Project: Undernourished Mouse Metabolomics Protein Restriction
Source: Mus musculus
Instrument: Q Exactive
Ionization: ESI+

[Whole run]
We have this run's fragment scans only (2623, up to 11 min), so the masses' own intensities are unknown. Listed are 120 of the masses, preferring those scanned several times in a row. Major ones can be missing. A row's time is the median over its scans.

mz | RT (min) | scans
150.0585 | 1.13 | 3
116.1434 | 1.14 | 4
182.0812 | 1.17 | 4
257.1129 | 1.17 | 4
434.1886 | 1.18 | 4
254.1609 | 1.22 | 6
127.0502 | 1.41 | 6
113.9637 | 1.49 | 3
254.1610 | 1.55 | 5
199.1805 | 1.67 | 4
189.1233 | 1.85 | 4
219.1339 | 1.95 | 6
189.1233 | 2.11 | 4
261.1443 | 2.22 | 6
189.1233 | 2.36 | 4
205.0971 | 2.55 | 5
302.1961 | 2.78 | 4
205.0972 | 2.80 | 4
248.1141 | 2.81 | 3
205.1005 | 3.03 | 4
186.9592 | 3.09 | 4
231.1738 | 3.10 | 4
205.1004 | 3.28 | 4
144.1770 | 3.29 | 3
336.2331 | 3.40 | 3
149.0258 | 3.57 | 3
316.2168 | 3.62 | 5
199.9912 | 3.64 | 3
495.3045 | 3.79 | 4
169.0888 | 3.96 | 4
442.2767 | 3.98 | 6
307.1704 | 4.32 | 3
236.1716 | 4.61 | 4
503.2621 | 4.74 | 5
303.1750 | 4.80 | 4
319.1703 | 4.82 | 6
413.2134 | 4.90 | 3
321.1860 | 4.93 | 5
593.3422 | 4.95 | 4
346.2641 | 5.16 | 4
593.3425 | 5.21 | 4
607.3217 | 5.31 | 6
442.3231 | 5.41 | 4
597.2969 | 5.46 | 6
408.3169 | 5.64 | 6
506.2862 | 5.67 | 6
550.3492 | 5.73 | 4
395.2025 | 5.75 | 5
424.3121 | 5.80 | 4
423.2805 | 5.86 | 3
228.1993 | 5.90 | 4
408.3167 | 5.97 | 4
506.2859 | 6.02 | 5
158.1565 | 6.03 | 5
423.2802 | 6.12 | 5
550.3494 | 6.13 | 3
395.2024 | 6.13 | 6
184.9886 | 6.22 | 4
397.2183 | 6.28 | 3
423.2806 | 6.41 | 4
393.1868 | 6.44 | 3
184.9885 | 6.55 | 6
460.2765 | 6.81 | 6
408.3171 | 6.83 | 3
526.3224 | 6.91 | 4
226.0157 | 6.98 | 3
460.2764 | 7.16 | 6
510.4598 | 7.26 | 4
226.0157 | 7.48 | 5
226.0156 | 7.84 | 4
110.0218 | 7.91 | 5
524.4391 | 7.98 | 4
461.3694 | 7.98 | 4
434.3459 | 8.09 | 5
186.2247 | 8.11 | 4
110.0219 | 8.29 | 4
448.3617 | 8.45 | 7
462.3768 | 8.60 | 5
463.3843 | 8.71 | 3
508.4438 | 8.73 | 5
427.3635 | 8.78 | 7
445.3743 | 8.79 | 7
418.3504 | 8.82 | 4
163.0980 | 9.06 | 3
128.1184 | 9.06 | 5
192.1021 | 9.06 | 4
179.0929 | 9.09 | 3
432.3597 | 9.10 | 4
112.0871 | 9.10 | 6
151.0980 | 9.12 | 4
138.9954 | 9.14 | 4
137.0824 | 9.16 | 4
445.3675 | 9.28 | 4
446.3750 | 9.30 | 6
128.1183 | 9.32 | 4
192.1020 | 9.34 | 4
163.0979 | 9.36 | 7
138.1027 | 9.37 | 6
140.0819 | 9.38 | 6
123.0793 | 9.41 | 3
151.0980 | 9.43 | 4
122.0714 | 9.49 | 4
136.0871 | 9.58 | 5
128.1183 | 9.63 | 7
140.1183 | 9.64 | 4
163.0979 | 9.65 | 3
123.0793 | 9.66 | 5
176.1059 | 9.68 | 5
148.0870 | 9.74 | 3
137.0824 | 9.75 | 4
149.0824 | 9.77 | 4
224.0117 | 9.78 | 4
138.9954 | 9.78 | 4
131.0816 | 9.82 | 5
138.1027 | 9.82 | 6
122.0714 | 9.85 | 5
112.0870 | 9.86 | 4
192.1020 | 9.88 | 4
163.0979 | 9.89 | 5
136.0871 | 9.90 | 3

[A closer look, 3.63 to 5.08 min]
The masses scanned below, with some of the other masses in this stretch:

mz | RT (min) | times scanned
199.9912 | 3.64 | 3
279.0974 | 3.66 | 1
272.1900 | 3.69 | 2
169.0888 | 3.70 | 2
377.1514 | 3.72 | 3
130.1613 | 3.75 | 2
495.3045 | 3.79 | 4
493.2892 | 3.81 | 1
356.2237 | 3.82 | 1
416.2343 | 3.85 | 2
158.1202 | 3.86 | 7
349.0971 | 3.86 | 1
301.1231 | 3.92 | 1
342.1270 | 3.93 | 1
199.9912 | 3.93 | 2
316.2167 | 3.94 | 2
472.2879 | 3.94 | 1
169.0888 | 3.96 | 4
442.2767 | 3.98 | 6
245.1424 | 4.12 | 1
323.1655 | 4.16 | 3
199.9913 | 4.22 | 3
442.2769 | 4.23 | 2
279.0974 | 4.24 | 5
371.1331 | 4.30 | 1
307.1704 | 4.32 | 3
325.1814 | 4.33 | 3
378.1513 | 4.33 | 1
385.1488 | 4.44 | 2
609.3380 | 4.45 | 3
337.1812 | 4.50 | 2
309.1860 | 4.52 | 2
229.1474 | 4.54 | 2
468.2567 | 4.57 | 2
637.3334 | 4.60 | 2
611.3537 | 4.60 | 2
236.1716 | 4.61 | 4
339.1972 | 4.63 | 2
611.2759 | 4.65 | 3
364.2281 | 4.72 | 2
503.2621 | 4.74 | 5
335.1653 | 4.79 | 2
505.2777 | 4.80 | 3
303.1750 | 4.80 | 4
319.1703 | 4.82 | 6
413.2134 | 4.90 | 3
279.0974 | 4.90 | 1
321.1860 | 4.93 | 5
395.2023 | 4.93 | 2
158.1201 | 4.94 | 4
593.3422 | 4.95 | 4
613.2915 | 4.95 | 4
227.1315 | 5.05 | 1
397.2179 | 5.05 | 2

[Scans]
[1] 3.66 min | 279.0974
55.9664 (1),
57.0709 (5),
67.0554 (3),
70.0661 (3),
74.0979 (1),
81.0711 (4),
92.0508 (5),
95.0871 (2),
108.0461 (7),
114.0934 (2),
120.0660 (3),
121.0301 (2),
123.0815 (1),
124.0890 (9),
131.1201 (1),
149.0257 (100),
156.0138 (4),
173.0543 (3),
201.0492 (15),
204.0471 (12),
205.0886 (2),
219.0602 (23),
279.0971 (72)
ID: Best ion formula, uncertain: C13H15N2O5+. This spectrum alone may not be enough to confirm it.

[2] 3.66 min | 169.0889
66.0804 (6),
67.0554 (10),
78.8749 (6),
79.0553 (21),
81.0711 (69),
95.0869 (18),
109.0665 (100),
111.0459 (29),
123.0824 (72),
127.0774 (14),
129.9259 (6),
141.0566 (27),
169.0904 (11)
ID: Losses from the precursor: C2H4 to 141.0566, C2H2O to 127.0774, CH2O2 to 123.0824, C2H4O2 to 109.0665. No formula scored well. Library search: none.

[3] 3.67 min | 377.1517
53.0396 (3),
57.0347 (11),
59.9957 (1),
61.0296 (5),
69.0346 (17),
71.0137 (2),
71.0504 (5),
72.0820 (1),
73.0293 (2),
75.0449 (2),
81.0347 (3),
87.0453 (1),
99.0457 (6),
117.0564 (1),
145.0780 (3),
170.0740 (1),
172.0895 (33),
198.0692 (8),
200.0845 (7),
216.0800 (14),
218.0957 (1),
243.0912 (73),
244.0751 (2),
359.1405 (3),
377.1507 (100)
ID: Ranked ion formulas (unconfirmed): C19H22FN2O5+, score 0.43. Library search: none.

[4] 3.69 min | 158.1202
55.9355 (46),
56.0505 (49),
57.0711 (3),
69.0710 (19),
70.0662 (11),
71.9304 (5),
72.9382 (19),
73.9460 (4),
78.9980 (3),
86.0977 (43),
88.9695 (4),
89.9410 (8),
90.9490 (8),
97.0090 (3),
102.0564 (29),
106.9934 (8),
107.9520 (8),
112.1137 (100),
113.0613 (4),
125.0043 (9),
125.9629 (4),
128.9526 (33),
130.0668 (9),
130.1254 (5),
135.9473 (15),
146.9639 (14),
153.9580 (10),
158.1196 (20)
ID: Losses from the precursor: CH2O2 to 112.1137, C4H8 to 102.0564. No formula scored well. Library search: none.

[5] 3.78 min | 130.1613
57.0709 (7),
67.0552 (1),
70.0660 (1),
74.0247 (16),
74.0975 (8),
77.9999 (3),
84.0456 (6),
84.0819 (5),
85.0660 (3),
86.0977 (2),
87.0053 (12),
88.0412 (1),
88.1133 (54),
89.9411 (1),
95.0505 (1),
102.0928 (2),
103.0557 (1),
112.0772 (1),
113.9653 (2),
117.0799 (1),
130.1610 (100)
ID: Losses from the precursor: C3H6 to 88.1133, C4H8 to 74.0975. No formula scored well. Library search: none.

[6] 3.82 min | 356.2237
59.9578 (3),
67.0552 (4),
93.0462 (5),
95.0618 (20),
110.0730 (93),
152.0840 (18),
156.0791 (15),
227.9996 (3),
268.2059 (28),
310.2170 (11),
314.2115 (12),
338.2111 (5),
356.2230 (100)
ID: Losses from the precursor: CH2O2 to 310.2170. Ranked ion formulas (unconfirmed): C22H30NO3+, score 0.76. Top candidate: [M+H]+ of C22H29NO3. If C22H30NO3+: peaks explained: 338.2111 C22H28NO2+, 314.2115 C20H28NO2+, 310.2170 C21H28NO+, 268.2059 C19H26N+. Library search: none.

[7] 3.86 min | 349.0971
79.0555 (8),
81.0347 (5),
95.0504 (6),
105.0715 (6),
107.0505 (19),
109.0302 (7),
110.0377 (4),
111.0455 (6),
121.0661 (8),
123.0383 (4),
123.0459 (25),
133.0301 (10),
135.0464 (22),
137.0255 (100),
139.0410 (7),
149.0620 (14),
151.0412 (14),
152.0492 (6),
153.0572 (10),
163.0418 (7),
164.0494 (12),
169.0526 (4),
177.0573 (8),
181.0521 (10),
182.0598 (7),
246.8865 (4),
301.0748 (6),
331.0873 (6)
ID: Ranked ion formulas (unconfirmed): C15H17N4O4S+, score 0.08. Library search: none.

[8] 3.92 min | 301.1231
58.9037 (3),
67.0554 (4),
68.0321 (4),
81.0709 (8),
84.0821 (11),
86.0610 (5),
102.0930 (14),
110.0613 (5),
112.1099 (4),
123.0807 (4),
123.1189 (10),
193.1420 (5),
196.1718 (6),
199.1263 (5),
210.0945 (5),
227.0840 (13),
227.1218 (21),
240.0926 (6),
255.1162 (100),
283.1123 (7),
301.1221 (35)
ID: Losses from the precursor: CH2O2 to 255.1162, C2H2O3 to 227.1218. Ranked ion formulas (unconfirmed): C13H21N2O4S+, score 0.23. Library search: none.

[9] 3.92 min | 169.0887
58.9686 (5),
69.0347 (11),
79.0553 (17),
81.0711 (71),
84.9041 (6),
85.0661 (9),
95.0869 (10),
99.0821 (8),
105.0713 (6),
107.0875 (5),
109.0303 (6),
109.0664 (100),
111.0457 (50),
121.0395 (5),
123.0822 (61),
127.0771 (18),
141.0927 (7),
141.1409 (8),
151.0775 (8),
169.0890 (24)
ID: Losses from the precursor: C2H2O to 127.0771, CH2O2 to 123.0822, C2H4O2 to 109.0664. No formula scored well. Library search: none.

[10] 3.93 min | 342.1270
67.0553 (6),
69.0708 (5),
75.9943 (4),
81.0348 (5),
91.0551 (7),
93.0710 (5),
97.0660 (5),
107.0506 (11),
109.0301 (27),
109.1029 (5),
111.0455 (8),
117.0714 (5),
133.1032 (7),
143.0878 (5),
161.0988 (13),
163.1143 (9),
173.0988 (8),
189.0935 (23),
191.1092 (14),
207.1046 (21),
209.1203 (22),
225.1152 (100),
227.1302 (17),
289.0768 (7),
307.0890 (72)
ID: Losses from the precursor: H2O + NH3 to 307.0890. Ranked ion formulas (unconfirmed): C18H20N3O2S+, score 0.81. Top candidate: [M+H]+ of C18H19N3O2S. If C18H20N3O2S+: assigned ions: 307.0890 C18H15N2OS+, 143.0878 C8H15S+, 91.0551 C7H7+, 69.0708 C5H9+. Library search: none.

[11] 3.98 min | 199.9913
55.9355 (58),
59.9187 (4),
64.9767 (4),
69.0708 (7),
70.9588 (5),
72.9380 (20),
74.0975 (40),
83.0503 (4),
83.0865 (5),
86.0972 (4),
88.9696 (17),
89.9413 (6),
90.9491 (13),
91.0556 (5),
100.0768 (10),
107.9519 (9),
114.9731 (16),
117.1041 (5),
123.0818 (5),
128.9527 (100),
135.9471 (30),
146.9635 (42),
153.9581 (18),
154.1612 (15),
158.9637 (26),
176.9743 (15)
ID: Reads as inorganic or metal-containing ion.

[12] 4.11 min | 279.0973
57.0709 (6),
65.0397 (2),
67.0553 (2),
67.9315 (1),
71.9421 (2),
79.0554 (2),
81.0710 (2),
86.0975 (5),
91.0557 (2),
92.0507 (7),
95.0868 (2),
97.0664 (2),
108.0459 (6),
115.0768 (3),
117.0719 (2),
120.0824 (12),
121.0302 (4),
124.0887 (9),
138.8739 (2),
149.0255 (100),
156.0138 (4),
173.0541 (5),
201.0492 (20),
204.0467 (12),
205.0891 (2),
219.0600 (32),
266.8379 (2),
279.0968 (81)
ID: Best ion formula, uncertain: C13H15N2O5+. This spectrum alone may not be enough to confirm it.

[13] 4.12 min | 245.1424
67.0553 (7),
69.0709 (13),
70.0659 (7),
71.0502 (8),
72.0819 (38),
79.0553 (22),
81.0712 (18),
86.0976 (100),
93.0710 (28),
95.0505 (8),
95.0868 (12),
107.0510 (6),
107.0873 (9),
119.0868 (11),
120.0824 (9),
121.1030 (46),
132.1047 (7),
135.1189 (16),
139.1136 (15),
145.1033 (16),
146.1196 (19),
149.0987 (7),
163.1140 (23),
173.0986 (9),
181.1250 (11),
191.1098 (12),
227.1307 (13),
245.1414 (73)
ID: Losses from the precursor: H2O to 227.1307, 3 H2O to 191.1098. No formula scored well. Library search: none.

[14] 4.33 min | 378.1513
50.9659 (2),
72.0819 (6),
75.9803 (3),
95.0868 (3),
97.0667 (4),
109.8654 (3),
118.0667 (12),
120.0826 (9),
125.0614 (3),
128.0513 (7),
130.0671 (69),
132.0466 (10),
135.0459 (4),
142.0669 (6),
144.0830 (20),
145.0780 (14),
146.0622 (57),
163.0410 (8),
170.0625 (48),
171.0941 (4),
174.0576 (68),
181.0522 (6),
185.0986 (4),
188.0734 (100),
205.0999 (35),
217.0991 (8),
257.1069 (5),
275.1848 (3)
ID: Best ion formula, uncertain: C17H25NNaO7+. This ion alone may not settle the call.

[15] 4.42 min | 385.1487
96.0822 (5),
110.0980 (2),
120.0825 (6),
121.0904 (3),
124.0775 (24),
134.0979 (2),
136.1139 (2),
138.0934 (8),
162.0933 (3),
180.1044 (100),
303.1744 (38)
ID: Formula C20H21FN4OS ([M+H]+), rings plus double bonds: 12. No structure assigned.
Annotated peaks:
120.0825: C5H11FNO+

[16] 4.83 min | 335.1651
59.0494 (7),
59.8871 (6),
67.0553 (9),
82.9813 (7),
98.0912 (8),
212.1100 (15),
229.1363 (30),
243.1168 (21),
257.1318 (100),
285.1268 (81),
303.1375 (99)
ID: Losses from the precursor: CH4O to 303.1375. Ranked ion formulas (unconfirmed): C22H23O3+, score 0.51. If C22H23O3+: fragments: 303.1375 C21H19O2+, 285.1268 C21H17O+, 257.1318 C20H17+, 243.1168 C19H15+, 59.0494 C3H7O+. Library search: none.

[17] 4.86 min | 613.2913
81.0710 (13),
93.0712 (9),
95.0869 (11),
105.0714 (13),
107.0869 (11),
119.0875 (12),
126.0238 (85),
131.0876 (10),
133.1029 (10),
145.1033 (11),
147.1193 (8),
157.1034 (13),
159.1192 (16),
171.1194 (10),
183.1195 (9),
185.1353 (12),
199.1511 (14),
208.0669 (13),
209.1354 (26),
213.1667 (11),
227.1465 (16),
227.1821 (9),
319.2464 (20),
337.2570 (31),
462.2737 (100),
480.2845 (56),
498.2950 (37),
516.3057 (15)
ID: No formula scored well. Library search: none.

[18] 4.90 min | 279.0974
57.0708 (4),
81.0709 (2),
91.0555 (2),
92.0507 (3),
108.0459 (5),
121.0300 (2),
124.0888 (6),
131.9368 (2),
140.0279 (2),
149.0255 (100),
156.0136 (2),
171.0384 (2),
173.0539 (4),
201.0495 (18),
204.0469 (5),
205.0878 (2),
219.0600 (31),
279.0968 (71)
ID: Best ion formula, uncertain: C13H15N2O5+. This spectrum alone may not be enough to confirm it.
Annotated peaks:
279.0968: C13H15N2O5+ precursor
201.0495: C7H9N2O5+ (loss of C6H6)

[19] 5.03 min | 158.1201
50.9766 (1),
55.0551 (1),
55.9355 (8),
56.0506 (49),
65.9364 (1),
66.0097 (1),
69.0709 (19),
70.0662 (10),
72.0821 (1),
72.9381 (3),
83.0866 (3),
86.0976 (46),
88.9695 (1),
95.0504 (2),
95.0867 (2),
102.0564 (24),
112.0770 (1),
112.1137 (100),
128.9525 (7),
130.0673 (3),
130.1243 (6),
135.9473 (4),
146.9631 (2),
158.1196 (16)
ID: Losses from the precursor: CH2O2 to 112.1137, C4H8 to 102.0564. No formula scored well. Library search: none.

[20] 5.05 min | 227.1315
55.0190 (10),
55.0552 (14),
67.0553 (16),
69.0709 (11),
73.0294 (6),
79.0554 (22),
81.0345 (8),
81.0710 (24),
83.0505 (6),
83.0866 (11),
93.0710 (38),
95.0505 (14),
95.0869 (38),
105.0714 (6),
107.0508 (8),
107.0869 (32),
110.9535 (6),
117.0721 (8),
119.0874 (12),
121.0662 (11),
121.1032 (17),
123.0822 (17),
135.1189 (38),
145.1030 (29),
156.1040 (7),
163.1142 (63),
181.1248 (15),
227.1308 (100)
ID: Losses from the precursor: CH2O2 to 181.1248, CH2O2 + H2O to 163.1142. No formula scored well. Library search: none.

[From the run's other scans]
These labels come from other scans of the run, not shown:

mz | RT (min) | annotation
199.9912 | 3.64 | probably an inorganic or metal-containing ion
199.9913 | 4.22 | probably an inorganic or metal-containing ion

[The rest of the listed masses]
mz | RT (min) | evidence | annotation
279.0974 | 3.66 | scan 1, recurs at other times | tentatively C13H15N2O5+ (perhaps background, or a peak's tail)
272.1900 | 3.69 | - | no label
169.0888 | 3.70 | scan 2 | no label
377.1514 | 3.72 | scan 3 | no label
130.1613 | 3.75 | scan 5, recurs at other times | no label (perhaps background, or a peak's tail)
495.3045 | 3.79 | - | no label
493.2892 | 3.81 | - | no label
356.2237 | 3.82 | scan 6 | no label
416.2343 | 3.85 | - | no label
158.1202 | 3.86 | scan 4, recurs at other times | no label (perhaps background, or a peak's tail)
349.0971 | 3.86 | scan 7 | no label
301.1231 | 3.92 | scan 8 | no label
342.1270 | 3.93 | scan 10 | no label
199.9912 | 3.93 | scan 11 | probably an inorganic or metal-containing ion
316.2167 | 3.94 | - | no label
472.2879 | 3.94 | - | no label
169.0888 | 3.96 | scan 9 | no label
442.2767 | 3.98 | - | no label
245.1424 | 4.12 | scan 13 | no label
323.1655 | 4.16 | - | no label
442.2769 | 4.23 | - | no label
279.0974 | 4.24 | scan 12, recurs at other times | tentatively C13H15N2O5+ (perhaps background, or a peak's tail)
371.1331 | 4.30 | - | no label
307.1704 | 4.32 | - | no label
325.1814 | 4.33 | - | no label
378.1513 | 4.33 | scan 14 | tentatively C17H25NNaO7+
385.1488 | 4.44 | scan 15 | probably C20H21FN4OS [M+H]+
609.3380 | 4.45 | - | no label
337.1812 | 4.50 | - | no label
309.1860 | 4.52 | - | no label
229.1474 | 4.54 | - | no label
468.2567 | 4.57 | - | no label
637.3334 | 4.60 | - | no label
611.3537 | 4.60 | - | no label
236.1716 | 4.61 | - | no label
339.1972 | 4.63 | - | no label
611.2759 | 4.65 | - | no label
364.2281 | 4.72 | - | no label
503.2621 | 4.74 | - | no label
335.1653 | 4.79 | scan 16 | no label
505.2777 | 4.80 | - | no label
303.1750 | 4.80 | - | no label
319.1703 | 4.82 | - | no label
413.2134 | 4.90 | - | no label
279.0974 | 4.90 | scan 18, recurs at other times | tentatively C13H15N2O5+ (perhaps background, or a peak's tail)
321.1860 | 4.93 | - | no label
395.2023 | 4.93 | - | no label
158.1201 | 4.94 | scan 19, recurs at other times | no label (perhaps background, or a peak's tail)
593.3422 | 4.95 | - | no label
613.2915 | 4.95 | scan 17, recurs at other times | no label (perhaps background, or a peak's tail)
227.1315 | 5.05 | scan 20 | no label
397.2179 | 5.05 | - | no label